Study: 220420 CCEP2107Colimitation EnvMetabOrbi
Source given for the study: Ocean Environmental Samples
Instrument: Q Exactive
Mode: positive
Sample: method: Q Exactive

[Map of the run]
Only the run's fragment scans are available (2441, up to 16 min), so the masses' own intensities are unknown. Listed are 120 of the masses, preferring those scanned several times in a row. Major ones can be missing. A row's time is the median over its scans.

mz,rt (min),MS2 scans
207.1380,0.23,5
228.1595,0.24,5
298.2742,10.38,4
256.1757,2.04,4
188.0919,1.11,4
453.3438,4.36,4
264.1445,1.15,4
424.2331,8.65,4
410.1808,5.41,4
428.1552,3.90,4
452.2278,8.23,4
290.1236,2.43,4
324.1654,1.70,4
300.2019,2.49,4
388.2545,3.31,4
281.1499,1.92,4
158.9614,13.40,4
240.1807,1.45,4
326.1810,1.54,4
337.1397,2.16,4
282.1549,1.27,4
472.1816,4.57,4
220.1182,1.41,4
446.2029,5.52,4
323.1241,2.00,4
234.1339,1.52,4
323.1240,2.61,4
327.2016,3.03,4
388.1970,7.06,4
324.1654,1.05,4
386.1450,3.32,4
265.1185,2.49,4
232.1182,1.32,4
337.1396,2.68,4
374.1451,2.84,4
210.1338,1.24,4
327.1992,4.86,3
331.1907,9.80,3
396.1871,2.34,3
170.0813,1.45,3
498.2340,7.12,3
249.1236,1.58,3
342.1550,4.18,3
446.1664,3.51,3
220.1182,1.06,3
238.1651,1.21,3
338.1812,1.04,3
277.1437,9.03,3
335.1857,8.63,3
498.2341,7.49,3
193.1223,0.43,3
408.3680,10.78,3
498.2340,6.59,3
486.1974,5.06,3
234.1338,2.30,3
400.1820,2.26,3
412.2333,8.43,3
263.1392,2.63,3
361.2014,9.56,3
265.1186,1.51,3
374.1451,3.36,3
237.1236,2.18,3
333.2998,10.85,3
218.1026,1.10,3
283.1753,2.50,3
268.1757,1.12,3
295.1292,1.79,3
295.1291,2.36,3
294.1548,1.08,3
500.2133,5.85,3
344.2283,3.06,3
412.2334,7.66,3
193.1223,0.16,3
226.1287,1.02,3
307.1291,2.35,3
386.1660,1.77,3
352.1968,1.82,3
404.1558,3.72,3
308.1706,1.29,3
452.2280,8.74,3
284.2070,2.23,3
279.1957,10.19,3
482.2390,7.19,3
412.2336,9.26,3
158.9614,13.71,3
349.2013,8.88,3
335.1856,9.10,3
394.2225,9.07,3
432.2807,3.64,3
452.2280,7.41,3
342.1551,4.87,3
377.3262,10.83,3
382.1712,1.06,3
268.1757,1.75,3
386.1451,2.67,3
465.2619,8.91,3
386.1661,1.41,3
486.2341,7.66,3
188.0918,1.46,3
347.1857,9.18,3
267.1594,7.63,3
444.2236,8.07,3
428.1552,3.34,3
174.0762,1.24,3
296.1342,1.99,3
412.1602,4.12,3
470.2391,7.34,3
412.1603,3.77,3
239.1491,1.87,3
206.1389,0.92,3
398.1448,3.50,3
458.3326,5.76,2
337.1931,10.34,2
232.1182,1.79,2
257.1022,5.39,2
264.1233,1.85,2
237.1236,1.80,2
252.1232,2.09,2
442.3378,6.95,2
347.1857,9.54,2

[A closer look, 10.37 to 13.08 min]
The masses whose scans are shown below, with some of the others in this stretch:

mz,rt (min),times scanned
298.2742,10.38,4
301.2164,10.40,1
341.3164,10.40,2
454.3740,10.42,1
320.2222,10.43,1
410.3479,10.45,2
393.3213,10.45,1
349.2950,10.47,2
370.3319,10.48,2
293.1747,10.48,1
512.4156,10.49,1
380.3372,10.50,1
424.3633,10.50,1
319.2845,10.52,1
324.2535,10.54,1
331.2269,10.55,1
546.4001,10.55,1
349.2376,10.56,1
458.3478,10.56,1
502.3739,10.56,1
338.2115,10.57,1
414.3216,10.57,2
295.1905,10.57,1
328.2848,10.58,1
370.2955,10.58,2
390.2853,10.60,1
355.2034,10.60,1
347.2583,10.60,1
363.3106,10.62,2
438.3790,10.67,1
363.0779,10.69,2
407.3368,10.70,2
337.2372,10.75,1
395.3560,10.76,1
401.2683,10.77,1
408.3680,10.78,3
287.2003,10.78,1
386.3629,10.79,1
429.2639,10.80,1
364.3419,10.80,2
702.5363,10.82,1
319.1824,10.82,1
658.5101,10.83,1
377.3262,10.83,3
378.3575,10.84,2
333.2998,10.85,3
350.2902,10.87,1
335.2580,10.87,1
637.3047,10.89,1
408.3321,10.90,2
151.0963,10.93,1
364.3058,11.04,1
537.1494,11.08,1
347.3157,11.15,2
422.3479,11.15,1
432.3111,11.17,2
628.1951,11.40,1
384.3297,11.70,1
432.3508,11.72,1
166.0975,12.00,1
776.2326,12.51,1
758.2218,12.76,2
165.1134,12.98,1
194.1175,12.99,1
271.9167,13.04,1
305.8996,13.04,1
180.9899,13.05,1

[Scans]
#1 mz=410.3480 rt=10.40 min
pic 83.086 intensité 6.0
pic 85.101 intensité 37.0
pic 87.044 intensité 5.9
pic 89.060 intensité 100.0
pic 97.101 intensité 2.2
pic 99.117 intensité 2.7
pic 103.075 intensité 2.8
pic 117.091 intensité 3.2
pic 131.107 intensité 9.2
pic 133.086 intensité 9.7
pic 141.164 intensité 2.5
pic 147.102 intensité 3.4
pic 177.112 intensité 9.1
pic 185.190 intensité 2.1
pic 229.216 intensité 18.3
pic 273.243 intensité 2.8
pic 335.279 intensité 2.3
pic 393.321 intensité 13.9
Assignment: [M+NH4]+ of C21H44O6; a weak lead is 2-[2-[2-[2-(2-undecoxyethoxy)ethoxy]ethoxy]ethoxy]ethanol, CCCCCCCCCCCOCCOCCOCCOCCOCCO or something close to it. Class: Organooxygen compounds.
Fragment ions:
m/z 83.086 C6H11+
m/z 85.101 C6H13+
m/z 87.044 C4H7O2+
m/z 131.107 C7H15O2+
m/z 393.321 C21H45O6+ (loss of NH3)

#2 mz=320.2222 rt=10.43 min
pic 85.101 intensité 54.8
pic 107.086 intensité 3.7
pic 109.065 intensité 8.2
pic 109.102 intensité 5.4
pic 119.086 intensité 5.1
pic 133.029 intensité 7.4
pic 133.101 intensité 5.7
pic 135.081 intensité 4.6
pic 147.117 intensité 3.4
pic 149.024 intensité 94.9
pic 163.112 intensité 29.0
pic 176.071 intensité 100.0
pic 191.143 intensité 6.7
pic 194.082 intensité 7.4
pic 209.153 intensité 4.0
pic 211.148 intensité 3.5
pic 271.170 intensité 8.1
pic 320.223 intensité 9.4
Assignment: Ion formula C19H30NO3+; adduct and structure open. Class: Benzene and substituted derivatives.
Fragment ions:
m/z 85.101 C6H13+
m/z 109.065 C7H9O+
m/z 109.102 C8H13+
m/z 119.086 C9H11+
m/z 133.029 C8H5O2+ (loss of C11H25NO)
m/z 133.101 C10H13+ (loss of C9H17NO3)
m/z 135.081 C9H11O+ (loss of C10H19NO2)
m/z 149.024 C8H5O3+ (loss of C11H25N)
m/z 163.112 C11H15O+ (loss of C8H15NO2)
m/z 176.071 C10H10NO2+ (loss of C9H20O)
m/z 191.143 C13H19O+ (loss of C6H11NO2)
m/z 194.082 C10H12NO3+ (loss of C9H18)
m/z 209.153 C13H21O2+ (loss of C6H9NO)
m/z 271.170 C18H23O2+
m/z 320.223 C19H30NO3+ (precursor)

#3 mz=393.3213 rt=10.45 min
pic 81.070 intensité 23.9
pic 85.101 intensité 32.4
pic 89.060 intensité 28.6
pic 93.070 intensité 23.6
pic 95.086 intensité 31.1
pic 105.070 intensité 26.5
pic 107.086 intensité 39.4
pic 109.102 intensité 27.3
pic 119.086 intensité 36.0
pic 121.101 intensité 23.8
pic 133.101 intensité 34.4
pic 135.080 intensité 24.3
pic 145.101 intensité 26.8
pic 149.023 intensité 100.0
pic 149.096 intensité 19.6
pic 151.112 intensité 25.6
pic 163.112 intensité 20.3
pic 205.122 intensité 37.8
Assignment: Appears at about the same time as scan 1, and the two masses fit one molecule, C21H44O6, as [M+NH4]+ there and [M+H]+ here. The ion is then C21H45O6+.
Fragment ions:
m/z 81.070 C6H9+
m/z 85.101 C6H13+
m/z 93.070 C7H9+
m/z 95.086 C7H11+
m/z 105.070 C8H9+
m/z 107.086 C8H11+
m/z 109.102 C8H13+
m/z 119.086 C9H11+
m/z 121.101 C9H13+
m/z 133.101 C10H13+
m/z 135.080 C9H11O+
m/z 145.101 C11H13+
m/z 149.096 C10H13O+
m/z 151.112 C10H15O+
m/z 163.112 C11H15O+

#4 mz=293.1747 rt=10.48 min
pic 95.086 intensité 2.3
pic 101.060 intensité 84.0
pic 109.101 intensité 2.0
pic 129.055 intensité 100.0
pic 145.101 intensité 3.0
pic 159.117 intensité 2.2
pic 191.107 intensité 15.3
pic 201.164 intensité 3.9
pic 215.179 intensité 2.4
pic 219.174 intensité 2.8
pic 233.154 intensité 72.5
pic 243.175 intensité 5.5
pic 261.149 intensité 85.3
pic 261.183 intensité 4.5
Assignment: Ion C17H25O4+, likely [M+H]+ of C17H24O4; structure open.
Fragment ions:
m/z 101.060 C5H9O2+ (loss of C12H16O2)
m/z 129.055 C6H9O3+ (loss of C11H16O)
m/z 191.107 C12H15O2+ (loss of C5H10O2)
m/z 233.154 C15H21O2+ (loss of C2H4O2)
m/z 261.149 C16H21O3+ (loss of CH4O)
Candidates for C17H24O4 [M+H]+, with the chance of each:
COC(=O)CCCC(=O)c1cc(C(C)C)c(OC)cc1C, p=11%
methyl 5-(4-ethoxy-2,3,6-trimethylphenyl)-5-oxopentanoate, CCOc1cc(C)c(C(=O)CCCC(=O)OC)c(C)c1C, p=6%
none of these, p=83%

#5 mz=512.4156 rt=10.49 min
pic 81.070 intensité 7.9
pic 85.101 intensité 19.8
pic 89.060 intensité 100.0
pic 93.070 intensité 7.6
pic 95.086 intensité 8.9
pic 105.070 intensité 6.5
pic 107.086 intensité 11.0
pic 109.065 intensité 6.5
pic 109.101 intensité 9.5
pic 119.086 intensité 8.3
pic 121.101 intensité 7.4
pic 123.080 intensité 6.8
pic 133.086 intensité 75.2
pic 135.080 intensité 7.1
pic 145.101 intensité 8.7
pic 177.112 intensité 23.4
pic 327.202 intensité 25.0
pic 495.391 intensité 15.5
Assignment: [M+NH4]+ of C26H54O8; a weak lead is Dodecylheptaglycol, CCCCCCCCCCCCOCCOCCOCCOCCOCCOCCOCCO or something close to it. Class: Organooxygen compounds.
Fragment ions:
m/z 81.070 C6H9+
m/z 85.101 C6H13+
m/z 89.060 C4H9O2+
m/z 93.070 C7H9+
m/z 95.086 C7H11+
m/z 105.070 C8H9+
m/z 107.086 C8H11+
m/z 109.065 C7H9O+
m/z 109.101 C8H13+
m/z 119.086 C9H11+
m/z 121.101 C9H13+
m/z 123.080 C8H11O+
m/z 133.086 C6H13O3+
m/z 135.080 C9H11O+
m/z 145.101 C11H13+
m/z 177.112 C8H17O4+
m/z 327.202 C14H31O8+ (loss of C12H27N)
m/z 495.391 C26H55O8+ (loss of NH3)

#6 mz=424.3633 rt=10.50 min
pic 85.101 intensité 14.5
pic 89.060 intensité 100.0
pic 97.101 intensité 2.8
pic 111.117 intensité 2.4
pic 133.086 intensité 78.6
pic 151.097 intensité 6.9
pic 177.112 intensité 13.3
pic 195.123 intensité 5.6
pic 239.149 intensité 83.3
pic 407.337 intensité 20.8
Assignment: [M+NH4]+ of C22H46O6: Laureth-5, CCCCCCCCCCCCOCCOCCOCCOCCOCCO, or an isomer much like it. Class: Organooxygen compounds.
Fragment ions:
m/z 85.101 C6H13+
m/z 151.097 C6H15O4+
m/z 195.123 C8H19O5+
m/z 239.149 C10H23O6+ (loss of C12H27N)
m/z 407.337 C22H47O6+ (loss of NH3)
Candidates for C22H46O6 [M+NH4]+, with the chance of each:
Laureth-5, CCCCCCCCCCCCOCCOCCOCCOCCOCCO, p=50%
none of these, p=50%

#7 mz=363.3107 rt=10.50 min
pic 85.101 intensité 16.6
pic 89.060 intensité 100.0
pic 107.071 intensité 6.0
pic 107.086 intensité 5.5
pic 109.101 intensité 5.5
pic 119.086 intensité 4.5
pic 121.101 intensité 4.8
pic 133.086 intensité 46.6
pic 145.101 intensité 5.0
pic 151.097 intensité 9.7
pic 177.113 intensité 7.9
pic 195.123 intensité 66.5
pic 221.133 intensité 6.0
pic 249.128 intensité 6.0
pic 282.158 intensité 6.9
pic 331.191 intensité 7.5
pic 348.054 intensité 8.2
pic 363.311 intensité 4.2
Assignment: [M+H]+ of C20H42O5; a weak lead is 3,6,9,12-Tetraoxatetracosan-1-ol, CCCCCCCCCCCCOCCOCCOCCOCCO or something close to it. Class: Organooxygen compounds.
Fragment ions:
m/z 85.101 C6H13+
m/z 107.071 C4H11O3+
m/z 107.086 C8H11+
m/z 109.101 C8H13+
m/z 119.086 C9H11+
m/z 121.101 C9H13+
m/z 145.101 C11H13+
m/z 151.097 C6H15O4+
m/z 195.123 C8H19O5+ (loss of C12H24)
m/z 363.311 C20H43O5+ (precursor)
Candidates for C20H42O5 [M+H]+, with the chance of each:
3,6,9,12-Tetraoxatetracosan-1-ol, CCCCCCCCCCCCOCCOCCOCCOCCO, p=29%
2-[2-[2-[2-(3-methylundecoxy)ethoxy]ethoxy]ethoxy]ethanol, CCCCCCCCC(C)CCOCCOCCOCCOCCO, p=3%
none of these, p=68%

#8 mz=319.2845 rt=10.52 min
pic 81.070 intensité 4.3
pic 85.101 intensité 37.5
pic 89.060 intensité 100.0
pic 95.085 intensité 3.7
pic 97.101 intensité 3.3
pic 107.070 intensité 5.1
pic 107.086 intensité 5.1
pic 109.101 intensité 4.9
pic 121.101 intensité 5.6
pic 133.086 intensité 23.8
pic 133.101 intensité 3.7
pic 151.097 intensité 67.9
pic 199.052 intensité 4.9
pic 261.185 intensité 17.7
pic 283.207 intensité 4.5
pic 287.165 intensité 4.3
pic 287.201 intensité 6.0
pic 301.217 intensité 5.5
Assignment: C18H38O4, [M+H]+: Triethylene Glycol Monododecyl Ether or an isomer (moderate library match). CCCCCCCCCCCCOCCOCCOCCO Chain, branch and double-bond positions are not determined.
Fragment ions:
m/z 85.101 C6H13+
m/z 97.101 C7H13+
m/z 107.070 C4H11O3+
m/z 151.097 C6H15O4+ (loss of C12H24)

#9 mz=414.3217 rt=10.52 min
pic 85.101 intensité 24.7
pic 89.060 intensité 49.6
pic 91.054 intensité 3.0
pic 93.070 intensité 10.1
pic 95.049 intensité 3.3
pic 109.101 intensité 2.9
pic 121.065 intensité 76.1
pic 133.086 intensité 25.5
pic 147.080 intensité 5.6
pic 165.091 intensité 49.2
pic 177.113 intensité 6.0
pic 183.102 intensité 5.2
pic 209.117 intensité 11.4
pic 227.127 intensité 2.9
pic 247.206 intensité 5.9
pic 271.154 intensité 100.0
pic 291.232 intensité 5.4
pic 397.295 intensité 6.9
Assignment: Ion C23H44NO5+, likely [M+NH4]+ of C23H40O5; structure open.
Fragment ions:
m/z 85.101 C6H13+
m/z 93.070 C7H9+
m/z 121.065 C8H9O+
m/z 147.080 C10H11O+
m/z 165.091 C10H13O2+
m/z 183.102 C10H15O3+
m/z 209.117 C12H17O3+
m/z 271.154 C14H23O5+ (loss of C9H21N)
m/z 397.295 C23H41O5+ (loss of NH3)

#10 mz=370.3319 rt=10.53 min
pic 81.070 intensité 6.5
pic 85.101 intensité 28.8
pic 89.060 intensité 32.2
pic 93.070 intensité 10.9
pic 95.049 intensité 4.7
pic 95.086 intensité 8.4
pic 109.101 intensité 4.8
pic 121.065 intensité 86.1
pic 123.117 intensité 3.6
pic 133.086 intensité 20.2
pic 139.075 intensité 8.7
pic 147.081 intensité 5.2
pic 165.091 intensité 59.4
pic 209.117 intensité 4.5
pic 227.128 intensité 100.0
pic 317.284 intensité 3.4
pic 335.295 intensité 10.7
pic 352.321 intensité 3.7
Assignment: Ion formula probably C22H44NO3+.
Fragment ions:
m/z 81.070 C6H9+
m/z 85.101 C6H13+
m/z 93.070 C7H9+
m/z 95.049 C6H7O+
m/z 95.086 C7H11+
m/z 109.101 C8H13+
m/z 121.065 C8H9O+
m/z 139.075 C8H11O2+
m/z 147.081 C10H11O+
m/z 165.091 C10H13O2+
m/z 335.295 C22H39O2+ (loss of H2O + NH3)

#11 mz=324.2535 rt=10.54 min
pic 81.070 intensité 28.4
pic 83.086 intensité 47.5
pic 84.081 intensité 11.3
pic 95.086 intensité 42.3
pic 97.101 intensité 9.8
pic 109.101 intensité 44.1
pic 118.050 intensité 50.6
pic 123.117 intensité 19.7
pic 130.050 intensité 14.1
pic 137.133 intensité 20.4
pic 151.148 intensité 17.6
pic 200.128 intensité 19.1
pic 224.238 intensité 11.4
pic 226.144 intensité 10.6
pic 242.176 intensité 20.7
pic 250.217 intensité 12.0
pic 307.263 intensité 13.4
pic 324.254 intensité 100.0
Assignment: Ion formula C19H34NO3+; adduct and structure open.
Fragment ions:
m/z 81.070 C6H9+
m/z 83.086 C6H11+
m/z 84.081 C5H10N+
m/z 95.086 C7H11+
m/z 97.101 C7H13+
m/z 109.101 C8H13+
m/z 118.050 C4H8NO3+
m/z 123.117 C9H15+
m/z 130.050 C5H8NO3+ (loss of C14H26)
m/z 137.133 C10H17+ (loss of C9H17NO3)
m/z 151.148 C11H19+ (loss of C8H15NO3)
m/z 200.128 C10H18NO3+ (loss of C9H16)
m/z 224.238 C15H30N+ (loss of C4H4O3)
m/z 226.144 C12H20NO3+ (loss of C7H14)
m/z 242.176 C13H24NO3+ (loss of C6H10)
m/z 250.217 C16H28NO+ (loss of C3H6O2)
m/z 324.254 C19H34NO3+ (precursor)

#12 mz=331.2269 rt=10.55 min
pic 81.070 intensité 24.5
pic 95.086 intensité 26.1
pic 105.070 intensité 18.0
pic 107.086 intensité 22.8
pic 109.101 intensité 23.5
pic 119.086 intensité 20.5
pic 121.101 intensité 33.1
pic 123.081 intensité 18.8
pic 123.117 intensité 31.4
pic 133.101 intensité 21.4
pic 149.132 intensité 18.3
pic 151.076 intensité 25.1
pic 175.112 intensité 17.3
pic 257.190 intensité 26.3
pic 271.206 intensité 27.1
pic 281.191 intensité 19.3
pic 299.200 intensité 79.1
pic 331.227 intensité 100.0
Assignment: Ion formula C21H31O3+; adduct and structure open.
Fragment ions:
m/z 81.070 C6H9+
m/z 95.086 C7H11+
m/z 105.070 C8H9+
m/z 107.086 C8H11+
m/z 109.101 C8H13+
m/z 119.086 C9H11+
m/z 121.101 C9H13+
m/z 123.081 C8H11O+
m/z 123.117 C9H15+
m/z 133.101 C10H13+ (loss of C11H18O3)
m/z 149.132 C11H17+ (loss of C10H14O3)
m/z 151.076 C9H11O2+ (loss of C12H20O)
m/z 175.112 C12H15O+ (loss of C9H16O2)
m/z 257.190 C18H25O+ (loss of C3H6O2)
m/z 271.206 C19H27O+ (loss of C2H4O2)
m/z 281.191 C20H25O+
m/z 299.200 C20H27O2+ (loss of CH4O)
m/z 331.227 C21H31O3+ (precursor)

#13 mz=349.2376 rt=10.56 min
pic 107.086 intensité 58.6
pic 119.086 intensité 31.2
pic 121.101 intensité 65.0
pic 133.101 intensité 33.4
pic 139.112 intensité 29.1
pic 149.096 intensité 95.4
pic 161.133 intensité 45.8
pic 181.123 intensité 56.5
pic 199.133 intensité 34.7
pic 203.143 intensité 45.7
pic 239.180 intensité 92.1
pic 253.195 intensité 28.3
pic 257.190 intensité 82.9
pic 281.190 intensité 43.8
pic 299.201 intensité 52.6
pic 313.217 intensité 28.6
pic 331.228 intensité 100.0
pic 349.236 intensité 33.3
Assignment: Ion formula C21H33O4+; adduct and structure open.
Fragment ions:
m/z 107.086 C8H11+
m/z 119.086 C9H11+
m/z 121.101 C9H13+
m/z 133.101 C10H13+
m/z 139.112 C9H15O+
m/z 149.096 C10H13O+
m/z 161.133 C12H17+ (loss of C9H16O4)
m/z 181.123 C11H17O2+ (loss of C10H16O2)
m/z 199.133 C11H19O3+ (loss of C10H14O)
m/z 203.143 C14H19O+ (loss of C7H14O3)
m/z 239.180 C18H23+
m/z 253.195 C19H25+
m/z 257.190 C18H25O+ (loss of C3H8O3)
m/z 281.190 C20H25O+
m/z 299.201 C20H27O2+
m/z 313.217 C21H29O2+ (loss of 2 H2O)
m/z 331.228 C21H31O3+ (loss of H2O)
m/z 349.236 C21H33O4+ (precursor)

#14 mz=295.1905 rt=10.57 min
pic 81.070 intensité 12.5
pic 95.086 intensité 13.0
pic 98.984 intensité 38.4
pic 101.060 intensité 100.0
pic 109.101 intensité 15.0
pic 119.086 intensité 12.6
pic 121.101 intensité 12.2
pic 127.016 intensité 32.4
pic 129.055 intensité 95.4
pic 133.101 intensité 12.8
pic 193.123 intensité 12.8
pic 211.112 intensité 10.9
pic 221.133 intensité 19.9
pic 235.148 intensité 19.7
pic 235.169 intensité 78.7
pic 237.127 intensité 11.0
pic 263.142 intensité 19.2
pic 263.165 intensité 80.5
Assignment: Ion C17H27O4+, likely [M+H]+ of C17H26O4; structure open.
Fragment ions:
m/z 81.070 C6H9+
m/z 95.086 C7H11+
m/z 101.060 C5H9O2+ (loss of C12H18O2)
m/z 109.101 C8H13+ (loss of C9H14O4)
m/z 119.086 C9H11+ (loss of C8H16O4)
m/z 121.101 C9H13+ (loss of C8H14O4)
m/z 129.055 C6H9O3+ (loss of C11H18O)
m/z 133.101 C10H13+ (loss of C7H14O4)
m/z 193.123 C12H17O2+ (loss of C5H10O2)
m/z 211.112 C15H15O+
m/z 235.169 C15H23O2+ (loss of C2H4O2)
m/z 263.165 C16H23O3+ (loss of CH4O)

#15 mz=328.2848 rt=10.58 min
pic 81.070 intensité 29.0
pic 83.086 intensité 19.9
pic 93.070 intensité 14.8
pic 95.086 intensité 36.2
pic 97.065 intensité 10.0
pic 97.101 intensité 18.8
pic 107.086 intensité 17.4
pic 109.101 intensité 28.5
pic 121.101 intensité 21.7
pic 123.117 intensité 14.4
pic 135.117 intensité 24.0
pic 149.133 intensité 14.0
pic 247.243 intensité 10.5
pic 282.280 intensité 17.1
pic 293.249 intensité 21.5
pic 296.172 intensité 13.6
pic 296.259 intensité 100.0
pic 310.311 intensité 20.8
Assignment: Ion C19H38NO3+, likely [M+H]+ of C19H37NO3; structure open.
Fragment ions:
m/z 81.070 C6H9+
m/z 83.086 C6H11+
m/z 93.070 C7H9+
m/z 95.086 C7H11+
m/z 97.065 C6H9O+
m/z 97.101 C7H13+
m/z 107.086 C8H11+
m/z 109.101 C8H13+
m/z 121.101 C9H13+
m/z 123.117 C9H15+
m/z 135.117 C10H15+
m/z 149.133 C11H17+
m/z 247.243 C18H31+
m/z 282.280 C18H36NO+ (loss of CH2O2)
m/z 296.259 C18H34NO2+ (loss of CH4O)

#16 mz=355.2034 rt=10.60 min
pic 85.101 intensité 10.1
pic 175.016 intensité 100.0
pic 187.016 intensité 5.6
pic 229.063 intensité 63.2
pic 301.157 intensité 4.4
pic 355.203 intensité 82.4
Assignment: Ion C19H32O4P+, likely [M+H]+ of C19H31O4P; structure open. Class: Organic phosphoric acids and derivatives.
Fragment ions:
m/z 85.101 C6H13+
m/z 175.016 C6H8O4P+ (loss of C13H24)
m/z 187.016 C7H8O4P+ (loss of C12H24)
m/z 229.063 C10H14O4P+ (loss of C9H18)
m/z 301.157 C15H26O4P+ (loss of C4H6)
m/z 355.203 C19H32O4P+ (precursor)

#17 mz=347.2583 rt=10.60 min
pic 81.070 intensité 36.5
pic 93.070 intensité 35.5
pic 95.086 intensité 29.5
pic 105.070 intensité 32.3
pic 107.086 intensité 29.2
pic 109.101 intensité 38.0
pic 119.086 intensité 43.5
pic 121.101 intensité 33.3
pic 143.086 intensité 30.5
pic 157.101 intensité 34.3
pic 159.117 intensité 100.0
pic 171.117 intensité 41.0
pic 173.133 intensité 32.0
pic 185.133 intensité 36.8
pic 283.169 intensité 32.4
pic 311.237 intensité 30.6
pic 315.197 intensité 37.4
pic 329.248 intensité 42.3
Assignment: Ion formula C22H35O3+; adduct and structure open.
Fragment ions:
m/z 81.070 C6H9+
m/z 93.070 C7H9+
m/z 95.086 C7H11+
m/z 105.070 C8H9+
m/z 107.086 C8H11+
m/z 109.101 C8H13+
m/z 119.086 C9H11+
m/z 121.101 C9H13+
m/z 143.086 C11H11+
m/z 157.101 C12H13+ (loss of C10H22O3)
m/z 159.117 C12H15+ (loss of C10H20O3)
m/z 171.117 C13H15+ (loss of C9H20O3)
m/z 173.133 C13H17+ (loss of C9H18O3)
m/z 185.133 C14H17+ (loss of C8H18O3)
m/z 311.237 C22H31O+ (loss of 2 H2O)
m/z 329.248 C22H33O2+ (loss of H2O)

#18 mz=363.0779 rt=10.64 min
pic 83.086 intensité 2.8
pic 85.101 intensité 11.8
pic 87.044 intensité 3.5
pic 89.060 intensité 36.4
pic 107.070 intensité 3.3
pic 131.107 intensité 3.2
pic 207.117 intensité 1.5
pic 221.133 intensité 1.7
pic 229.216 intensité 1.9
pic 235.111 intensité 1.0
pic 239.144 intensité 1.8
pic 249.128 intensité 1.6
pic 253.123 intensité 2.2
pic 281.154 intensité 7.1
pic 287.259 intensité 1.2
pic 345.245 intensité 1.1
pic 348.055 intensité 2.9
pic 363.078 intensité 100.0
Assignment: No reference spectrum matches. Ranked ion formulas (unconfirmed): C10H19O14+, score 0.45; C21H16O4P+, score 0.25. By mass alone: 131.107 C7H15O2+, 107.070 C4H11O3+, 89.060 C4H9O2+, 87.044 C4H7O2+, 85.101 C6H13+, 83.086 C6H11+.

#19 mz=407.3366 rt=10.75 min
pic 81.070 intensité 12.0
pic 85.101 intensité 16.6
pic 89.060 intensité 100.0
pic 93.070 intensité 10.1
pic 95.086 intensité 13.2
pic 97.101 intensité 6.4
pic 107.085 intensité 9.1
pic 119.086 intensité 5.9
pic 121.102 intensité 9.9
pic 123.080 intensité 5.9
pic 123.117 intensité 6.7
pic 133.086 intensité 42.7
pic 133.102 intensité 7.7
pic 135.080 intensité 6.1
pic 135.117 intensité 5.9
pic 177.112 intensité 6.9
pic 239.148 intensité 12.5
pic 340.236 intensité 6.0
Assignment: [M+H]+ of C22H46O6; a weak lead is Laureth-5, CCCCCCCCCCCCOCCOCCOCCOCCOCCO or something close to it. Class: Organooxygen compounds.
Fragment ions:
m/z 81.070 C6H9+
m/z 85.101 C6H13+
m/z 93.070 C7H9+
m/z 95.086 C7H11+
m/z 97.101 C7H13+
m/z 107.085 C8H11+
m/z 119.086 C9H11+
m/z 121.102 C9H13+
m/z 123.080 C8H11O+
m/z 123.117 C9H15+
m/z 133.102 C10H13+
m/z 135.080 C9H11O+
m/z 135.117 C10H15+
m/z 239.148 C10H23O6+ (loss of C12H24)
Candidates for C22H46O6 [M+H]+, with the chance of each:
Laureth-5, CCCCCCCCCCCCOCCOCCOCCOCCOCCO, p=29%
none of these, p=71%

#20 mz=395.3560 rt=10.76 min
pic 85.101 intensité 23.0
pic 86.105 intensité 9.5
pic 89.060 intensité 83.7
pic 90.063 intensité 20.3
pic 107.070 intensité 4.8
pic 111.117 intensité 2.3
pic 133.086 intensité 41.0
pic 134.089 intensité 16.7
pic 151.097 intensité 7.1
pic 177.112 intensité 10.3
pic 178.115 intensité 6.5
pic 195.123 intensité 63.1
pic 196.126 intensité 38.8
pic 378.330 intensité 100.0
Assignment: Ion C21H48NO5+, likely [M+NH4]+ of C21H44O5; structure open. Class: Organooxygen compounds. The selected precursor is its M+1 isotope peak.

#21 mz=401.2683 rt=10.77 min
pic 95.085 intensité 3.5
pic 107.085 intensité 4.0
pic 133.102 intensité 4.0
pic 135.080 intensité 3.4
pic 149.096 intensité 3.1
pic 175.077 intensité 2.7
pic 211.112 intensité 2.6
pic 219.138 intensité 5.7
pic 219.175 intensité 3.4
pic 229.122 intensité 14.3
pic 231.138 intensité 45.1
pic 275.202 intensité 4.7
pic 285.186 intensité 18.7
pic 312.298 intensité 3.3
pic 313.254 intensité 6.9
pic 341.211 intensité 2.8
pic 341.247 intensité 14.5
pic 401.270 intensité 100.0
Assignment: Ion C25H37O4+, likely [M+H]+ of C25H36O4; structure open.
Fragment ions:
m/z 95.085 C7H11+
m/z 107.085 C8H11+
m/z 133.102 C10H13+
m/z 135.080 C9H11O+
m/z 149.096 C10H13O+
m/z 211.112 C15H15O+ (loss of C10H22O3)
m/z 219.138 C14H19O2+ (loss of C11H18O2)
m/z 219.175 C15H23O+ (loss of C10H14O3)
m/z 229.122 C15H17O2+ (loss of C10H20O2)
m/z 231.138 C15H19O2+ (loss of C10H18O2)
m/z 285.186 C19H25O2+ (loss of C6H12O2)
m/z 341.211 C22H29O3+ (loss of C3H8O)
m/z 341.247 C23H33O2+ (loss of C2H4O2)
m/z 401.270 C25H37O4+ (precursor)

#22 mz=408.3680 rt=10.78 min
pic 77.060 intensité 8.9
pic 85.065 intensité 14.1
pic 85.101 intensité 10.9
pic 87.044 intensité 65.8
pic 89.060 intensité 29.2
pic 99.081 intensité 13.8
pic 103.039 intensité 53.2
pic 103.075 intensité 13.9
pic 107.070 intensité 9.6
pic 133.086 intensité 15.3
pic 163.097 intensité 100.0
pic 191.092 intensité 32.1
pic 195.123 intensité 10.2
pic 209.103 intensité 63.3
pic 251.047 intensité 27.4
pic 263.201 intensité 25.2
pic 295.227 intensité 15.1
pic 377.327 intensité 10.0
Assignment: Ion C22H50NO5+, likely [M+NH4]+ of C22H46O5; structure open. Class: Organooxygen compounds. This scan alone may not settle the call.
Fragment ions:
m/z 77.060 C3H9O2+
m/z 85.065 C5H9O+
m/z 85.101 C6H13+
m/z 87.044 C4H7O2+
m/z 99.081 C6H11O+
m/z 103.039 C4H7O3+
m/z 103.075 C5H11O2+
m/z 107.070 C4H11O3+
m/z 163.097 C7H15O4+
m/z 195.123 C8H19O5+
m/z 377.327 C21H45O5+ (loss of CH5N)
Candidates for C22H46O5 [M+NH4]+, with the chance of each:
2-[2-[2-(2-tetradecoxyethoxy)ethoxy]ethoxy]ethanol, CCCCCCCCCCCCCCOCCOCCOCCOCCO, p=21%
none of these, p=79%

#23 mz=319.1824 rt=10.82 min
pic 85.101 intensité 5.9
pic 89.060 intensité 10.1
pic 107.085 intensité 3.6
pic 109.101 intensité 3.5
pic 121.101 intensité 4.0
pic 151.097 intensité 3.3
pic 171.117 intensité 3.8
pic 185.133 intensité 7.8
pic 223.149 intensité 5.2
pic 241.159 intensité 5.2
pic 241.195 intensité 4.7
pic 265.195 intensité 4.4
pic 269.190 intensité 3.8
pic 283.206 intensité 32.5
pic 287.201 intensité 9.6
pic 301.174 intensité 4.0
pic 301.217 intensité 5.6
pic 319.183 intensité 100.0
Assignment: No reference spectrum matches. No formula scored well. Losses from the precursor: HCl to 283.206. By mass alone: 171.117 C13H15+, 151.097 C6H15O4+, 121.101 C9H13+, 109.101 C8H13+, 107.085 C8H11+, 89.060 C4H9O2+, 85.101 C6H13+.

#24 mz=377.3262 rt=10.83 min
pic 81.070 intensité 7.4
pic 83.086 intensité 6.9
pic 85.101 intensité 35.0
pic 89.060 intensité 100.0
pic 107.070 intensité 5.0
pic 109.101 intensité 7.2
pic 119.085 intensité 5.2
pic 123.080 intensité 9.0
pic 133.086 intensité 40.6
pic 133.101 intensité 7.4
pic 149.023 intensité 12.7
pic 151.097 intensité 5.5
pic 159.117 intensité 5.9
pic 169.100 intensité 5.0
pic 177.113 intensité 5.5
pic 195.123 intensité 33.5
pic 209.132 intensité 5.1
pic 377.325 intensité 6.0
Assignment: [M+H]+ of C21H44O5; a weak lead is 2-[2-[2-(2-tridecoxyethoxy)ethoxy]ethoxy]ethanol, CCCCCCCCCCCCCOCCOCCOCCOCCO or something close to it. Class: Organooxygen compounds.
Fragment ions:
m/z 81.070 C6H9+
m/z 83.086 C6H11+
m/z 85.101 C6H13+
m/z 107.070 C4H11O3+
m/z 109.101 C8H13+
m/z 119.085 C9H11+
m/z 123.080 C8H11O+
m/z 133.101 C10H13+
m/z 151.097 C6H15O4+
m/z 159.117 C12H15+
m/z 195.123 C8H19O5+ (loss of C13H26)
m/z 377.325 C21H45O5+ (precursor)

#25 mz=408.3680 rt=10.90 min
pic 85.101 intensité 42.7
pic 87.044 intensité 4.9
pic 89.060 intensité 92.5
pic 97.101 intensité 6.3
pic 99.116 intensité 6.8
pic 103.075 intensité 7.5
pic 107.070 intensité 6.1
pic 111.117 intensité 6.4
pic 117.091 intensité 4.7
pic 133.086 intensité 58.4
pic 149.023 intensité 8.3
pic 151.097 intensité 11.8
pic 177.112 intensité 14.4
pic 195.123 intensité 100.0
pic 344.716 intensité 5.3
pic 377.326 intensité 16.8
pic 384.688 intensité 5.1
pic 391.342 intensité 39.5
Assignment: [M+NH4]+ of C22H46O5; a weak lead is 2-[2-[2-(2-tetradecoxyethoxy)ethoxy]ethoxy]ethanol, CCCCCCCCCCCCCCOCCOCCOCCOCCO or something close to it. Class: Organooxygen compounds.
Fragment ions:
m/z 85.101 C6H13+
m/z 87.044 C4H7O2+
m/z 97.101 C7H13+
m/z 99.116 C7H15+
m/z 103.075 C5H11O2+
m/z 107.070 C4H11O3+
m/z 111.117 C8H15+
m/z 117.091 C6H13O2+
m/z 151.097 C6H15O4+
m/z 195.123 C8H19O5+
m/z 377.326 C21H45O5+ (loss of CH5N)
m/z 391.342 C22H47O5+ (loss of NH3)

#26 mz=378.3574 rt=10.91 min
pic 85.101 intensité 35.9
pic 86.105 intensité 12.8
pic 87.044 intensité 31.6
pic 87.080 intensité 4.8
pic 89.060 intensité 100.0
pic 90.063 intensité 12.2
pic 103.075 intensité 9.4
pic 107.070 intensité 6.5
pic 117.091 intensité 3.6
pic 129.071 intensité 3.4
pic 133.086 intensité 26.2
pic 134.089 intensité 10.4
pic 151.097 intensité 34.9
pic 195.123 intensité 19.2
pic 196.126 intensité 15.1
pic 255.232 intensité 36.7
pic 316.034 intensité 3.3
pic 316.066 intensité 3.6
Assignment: [M+NH4]+ of C21H44O4; a weak lead is 2-[2-(2-pentadecoxyethoxy)ethoxy]ethanol, CCCCCCCCCCCCCCCOCCOCCOCCO or something close to it. Class: Organooxygen compounds.
Fragment ions:
m/z 85.101 C6H13+
m/z 87.044 C4H7O2+
m/z 87.080 C5H11O+
m/z 103.075 C5H11O2+
m/z 107.070 C4H11O3+
m/z 151.097 C6H15O4+
Candidates for C21H44O4 [M+NH4]+, with the chance of each:
2-[2-(2-pentadecoxyethoxy)ethoxy]ethanol, CCCCCCCCCCCCCCCOCCOCCOCCO, p=28%
none of these, p=72%

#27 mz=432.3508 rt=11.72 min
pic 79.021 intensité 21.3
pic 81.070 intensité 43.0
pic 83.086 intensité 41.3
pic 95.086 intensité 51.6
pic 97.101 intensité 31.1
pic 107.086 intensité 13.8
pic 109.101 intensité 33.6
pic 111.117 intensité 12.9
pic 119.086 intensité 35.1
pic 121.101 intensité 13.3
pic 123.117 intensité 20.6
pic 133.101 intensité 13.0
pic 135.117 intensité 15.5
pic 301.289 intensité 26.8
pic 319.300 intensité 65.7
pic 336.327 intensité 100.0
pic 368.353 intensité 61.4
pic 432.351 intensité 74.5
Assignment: Ion formula probably C24H50NO3S+.
Fragment ions:
m/z 79.021 C2H7OS+
m/z 81.070 C6H9+
m/z 83.086 C6H11+
m/z 95.086 C7H11+
m/z 97.101 C7H13+
m/z 107.086 C8H11+
m/z 109.101 C8H13+
m/z 111.117 C8H15+
m/z 119.086 C9H11+
m/z 121.101 C9H13+
m/z 123.117 C9H15+
m/z 133.101 C10H13+
m/z 135.117 C10H15+
m/z 301.289 C22H37+
m/z 319.300 C22H39O+
m/z 336.327 C22H42NO+
m/z 368.353 C23H46NO2+ (loss of CH4OS)
m/z 432.351 C24H50NO3S+ (precursor)

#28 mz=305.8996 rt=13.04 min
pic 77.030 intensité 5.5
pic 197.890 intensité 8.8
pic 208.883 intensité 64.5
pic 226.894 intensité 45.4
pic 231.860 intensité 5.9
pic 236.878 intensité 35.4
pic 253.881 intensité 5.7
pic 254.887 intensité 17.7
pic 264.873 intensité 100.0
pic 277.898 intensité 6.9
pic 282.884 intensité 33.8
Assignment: Reads as inorganic or metal-containing ion.

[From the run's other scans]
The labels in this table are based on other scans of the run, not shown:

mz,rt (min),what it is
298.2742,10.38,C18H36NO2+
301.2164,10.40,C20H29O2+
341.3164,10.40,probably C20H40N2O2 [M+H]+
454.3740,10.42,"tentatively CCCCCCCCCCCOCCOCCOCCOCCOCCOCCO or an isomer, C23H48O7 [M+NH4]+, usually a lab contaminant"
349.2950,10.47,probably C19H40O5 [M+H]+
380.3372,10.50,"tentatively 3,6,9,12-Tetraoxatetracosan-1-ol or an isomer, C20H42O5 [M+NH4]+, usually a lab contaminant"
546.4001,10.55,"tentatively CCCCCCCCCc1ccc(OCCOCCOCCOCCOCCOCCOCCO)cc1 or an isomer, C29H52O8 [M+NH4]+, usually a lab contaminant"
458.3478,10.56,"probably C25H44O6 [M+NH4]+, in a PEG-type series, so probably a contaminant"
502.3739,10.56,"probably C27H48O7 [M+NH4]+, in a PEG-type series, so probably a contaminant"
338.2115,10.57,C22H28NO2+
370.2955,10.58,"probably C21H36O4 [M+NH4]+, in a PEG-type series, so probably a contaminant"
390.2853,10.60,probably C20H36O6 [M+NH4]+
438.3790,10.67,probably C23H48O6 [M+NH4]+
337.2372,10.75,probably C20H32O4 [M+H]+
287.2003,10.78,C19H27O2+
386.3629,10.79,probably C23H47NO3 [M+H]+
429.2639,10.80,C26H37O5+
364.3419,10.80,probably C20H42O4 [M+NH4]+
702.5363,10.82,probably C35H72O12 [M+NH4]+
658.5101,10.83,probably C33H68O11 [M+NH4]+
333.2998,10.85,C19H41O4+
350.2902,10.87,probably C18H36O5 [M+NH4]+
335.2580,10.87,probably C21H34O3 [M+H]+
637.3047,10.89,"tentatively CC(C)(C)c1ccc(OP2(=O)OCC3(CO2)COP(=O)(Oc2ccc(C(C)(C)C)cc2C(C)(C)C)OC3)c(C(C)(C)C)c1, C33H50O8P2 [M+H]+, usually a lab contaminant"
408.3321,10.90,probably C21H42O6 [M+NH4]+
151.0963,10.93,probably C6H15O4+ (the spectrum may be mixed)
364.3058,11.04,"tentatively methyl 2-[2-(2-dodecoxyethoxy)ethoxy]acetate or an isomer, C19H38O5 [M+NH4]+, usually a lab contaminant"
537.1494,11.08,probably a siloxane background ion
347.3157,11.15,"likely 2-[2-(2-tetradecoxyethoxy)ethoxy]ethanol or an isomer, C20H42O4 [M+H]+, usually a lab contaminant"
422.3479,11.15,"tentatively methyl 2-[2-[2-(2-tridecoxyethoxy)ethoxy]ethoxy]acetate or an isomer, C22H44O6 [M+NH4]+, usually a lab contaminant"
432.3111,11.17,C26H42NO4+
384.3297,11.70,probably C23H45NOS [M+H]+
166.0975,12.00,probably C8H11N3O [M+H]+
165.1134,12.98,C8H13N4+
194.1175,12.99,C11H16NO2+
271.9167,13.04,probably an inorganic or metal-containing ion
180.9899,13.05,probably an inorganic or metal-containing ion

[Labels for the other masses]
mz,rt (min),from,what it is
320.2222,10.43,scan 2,C19H30NO3+
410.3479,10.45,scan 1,"tentatively 2-[2-[2-[2-(2-undecoxyethoxy)ethoxy]ethoxy]ethoxy]ethanol or an isomer, C21H44O6 [M+NH4]+, usually a lab contaminant"
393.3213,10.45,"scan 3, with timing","probably [M+H]+ of the molecule that gives 410.3479 (C21H44O6), usually a lab contaminant"
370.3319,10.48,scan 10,tentatively C22H44NO3+
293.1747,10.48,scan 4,probably C17H24O4 [M+H]+
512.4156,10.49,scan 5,"tentatively Dodecylheptaglycol or an isomer, C26H54O8 [M+NH4]+, usually a lab contaminant"
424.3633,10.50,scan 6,"Laureth-5 or an isomer, C22H46O6 [M+NH4]+, usually a lab contaminant"
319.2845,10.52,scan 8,"tentatively Triethylene Glycol Monododecyl Ether or an isomer, C18H38O4 [M+H]+, usually a lab contaminant"
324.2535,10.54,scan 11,C19H34NO3+
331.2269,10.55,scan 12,C21H31O3+
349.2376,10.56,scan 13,C21H33O4+
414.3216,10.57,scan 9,"probably C23H40O5 [M+NH4]+, in a PEG-type series, so probably a contaminant"
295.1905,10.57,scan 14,probably C17H26O4 [M+H]+
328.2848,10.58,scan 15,probably C19H37NO3 [M+H]+
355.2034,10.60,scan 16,probably C19H31O4P [M+H]+
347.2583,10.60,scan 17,C22H35O3+
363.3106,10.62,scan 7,"tentatively 3,6,9,12-Tetraoxatetracosan-1-ol or an isomer, C20H42O5 [M+H]+, usually a lab contaminant"
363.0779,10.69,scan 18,unlabelled
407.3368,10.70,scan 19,"tentatively Laureth-5 or an isomer, C22H46O6 [M+H]+, usually a lab contaminant"
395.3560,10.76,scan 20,perhaps an isotope peak of C21H48NO5+
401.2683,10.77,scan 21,probably C25H36O4 [M+H]+
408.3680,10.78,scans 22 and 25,"tentatively 2-[2-[2-(2-tetradecoxyethoxy)ethoxy]ethoxy]ethanol or an isomer, C22H46O5 [M+NH4]+, usually a lab contaminant"
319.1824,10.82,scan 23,unlabelled
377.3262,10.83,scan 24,"tentatively 2-[2-[2-(2-tridecoxyethoxy)ethoxy]ethoxy]ethanol or an isomer, C21H44O5 [M+H]+, usually a lab contaminant"
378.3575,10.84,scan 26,"tentatively 2-[2-(2-pentadecoxyethoxy)ethoxy]ethanol or an isomer, C21H44O4 [M+NH4]+, usually a lab contaminant"
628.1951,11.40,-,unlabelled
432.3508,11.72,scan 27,tentatively C24H50NO3S+
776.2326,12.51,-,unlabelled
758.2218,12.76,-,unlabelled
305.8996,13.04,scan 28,probably an inorganic or metal-containing ion

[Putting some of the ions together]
- At 10.45 min, 2 masses probably come from one molecule, tentatively 2-[2-[2-[2-(2-undecoxyethoxy)ethoxy]ethoxy]ethoxy]ethanol or an isomer (C21H44O6), usually a lab contaminant: 410.3479 [M+NH4]+ and 393.3213 [M+H]+.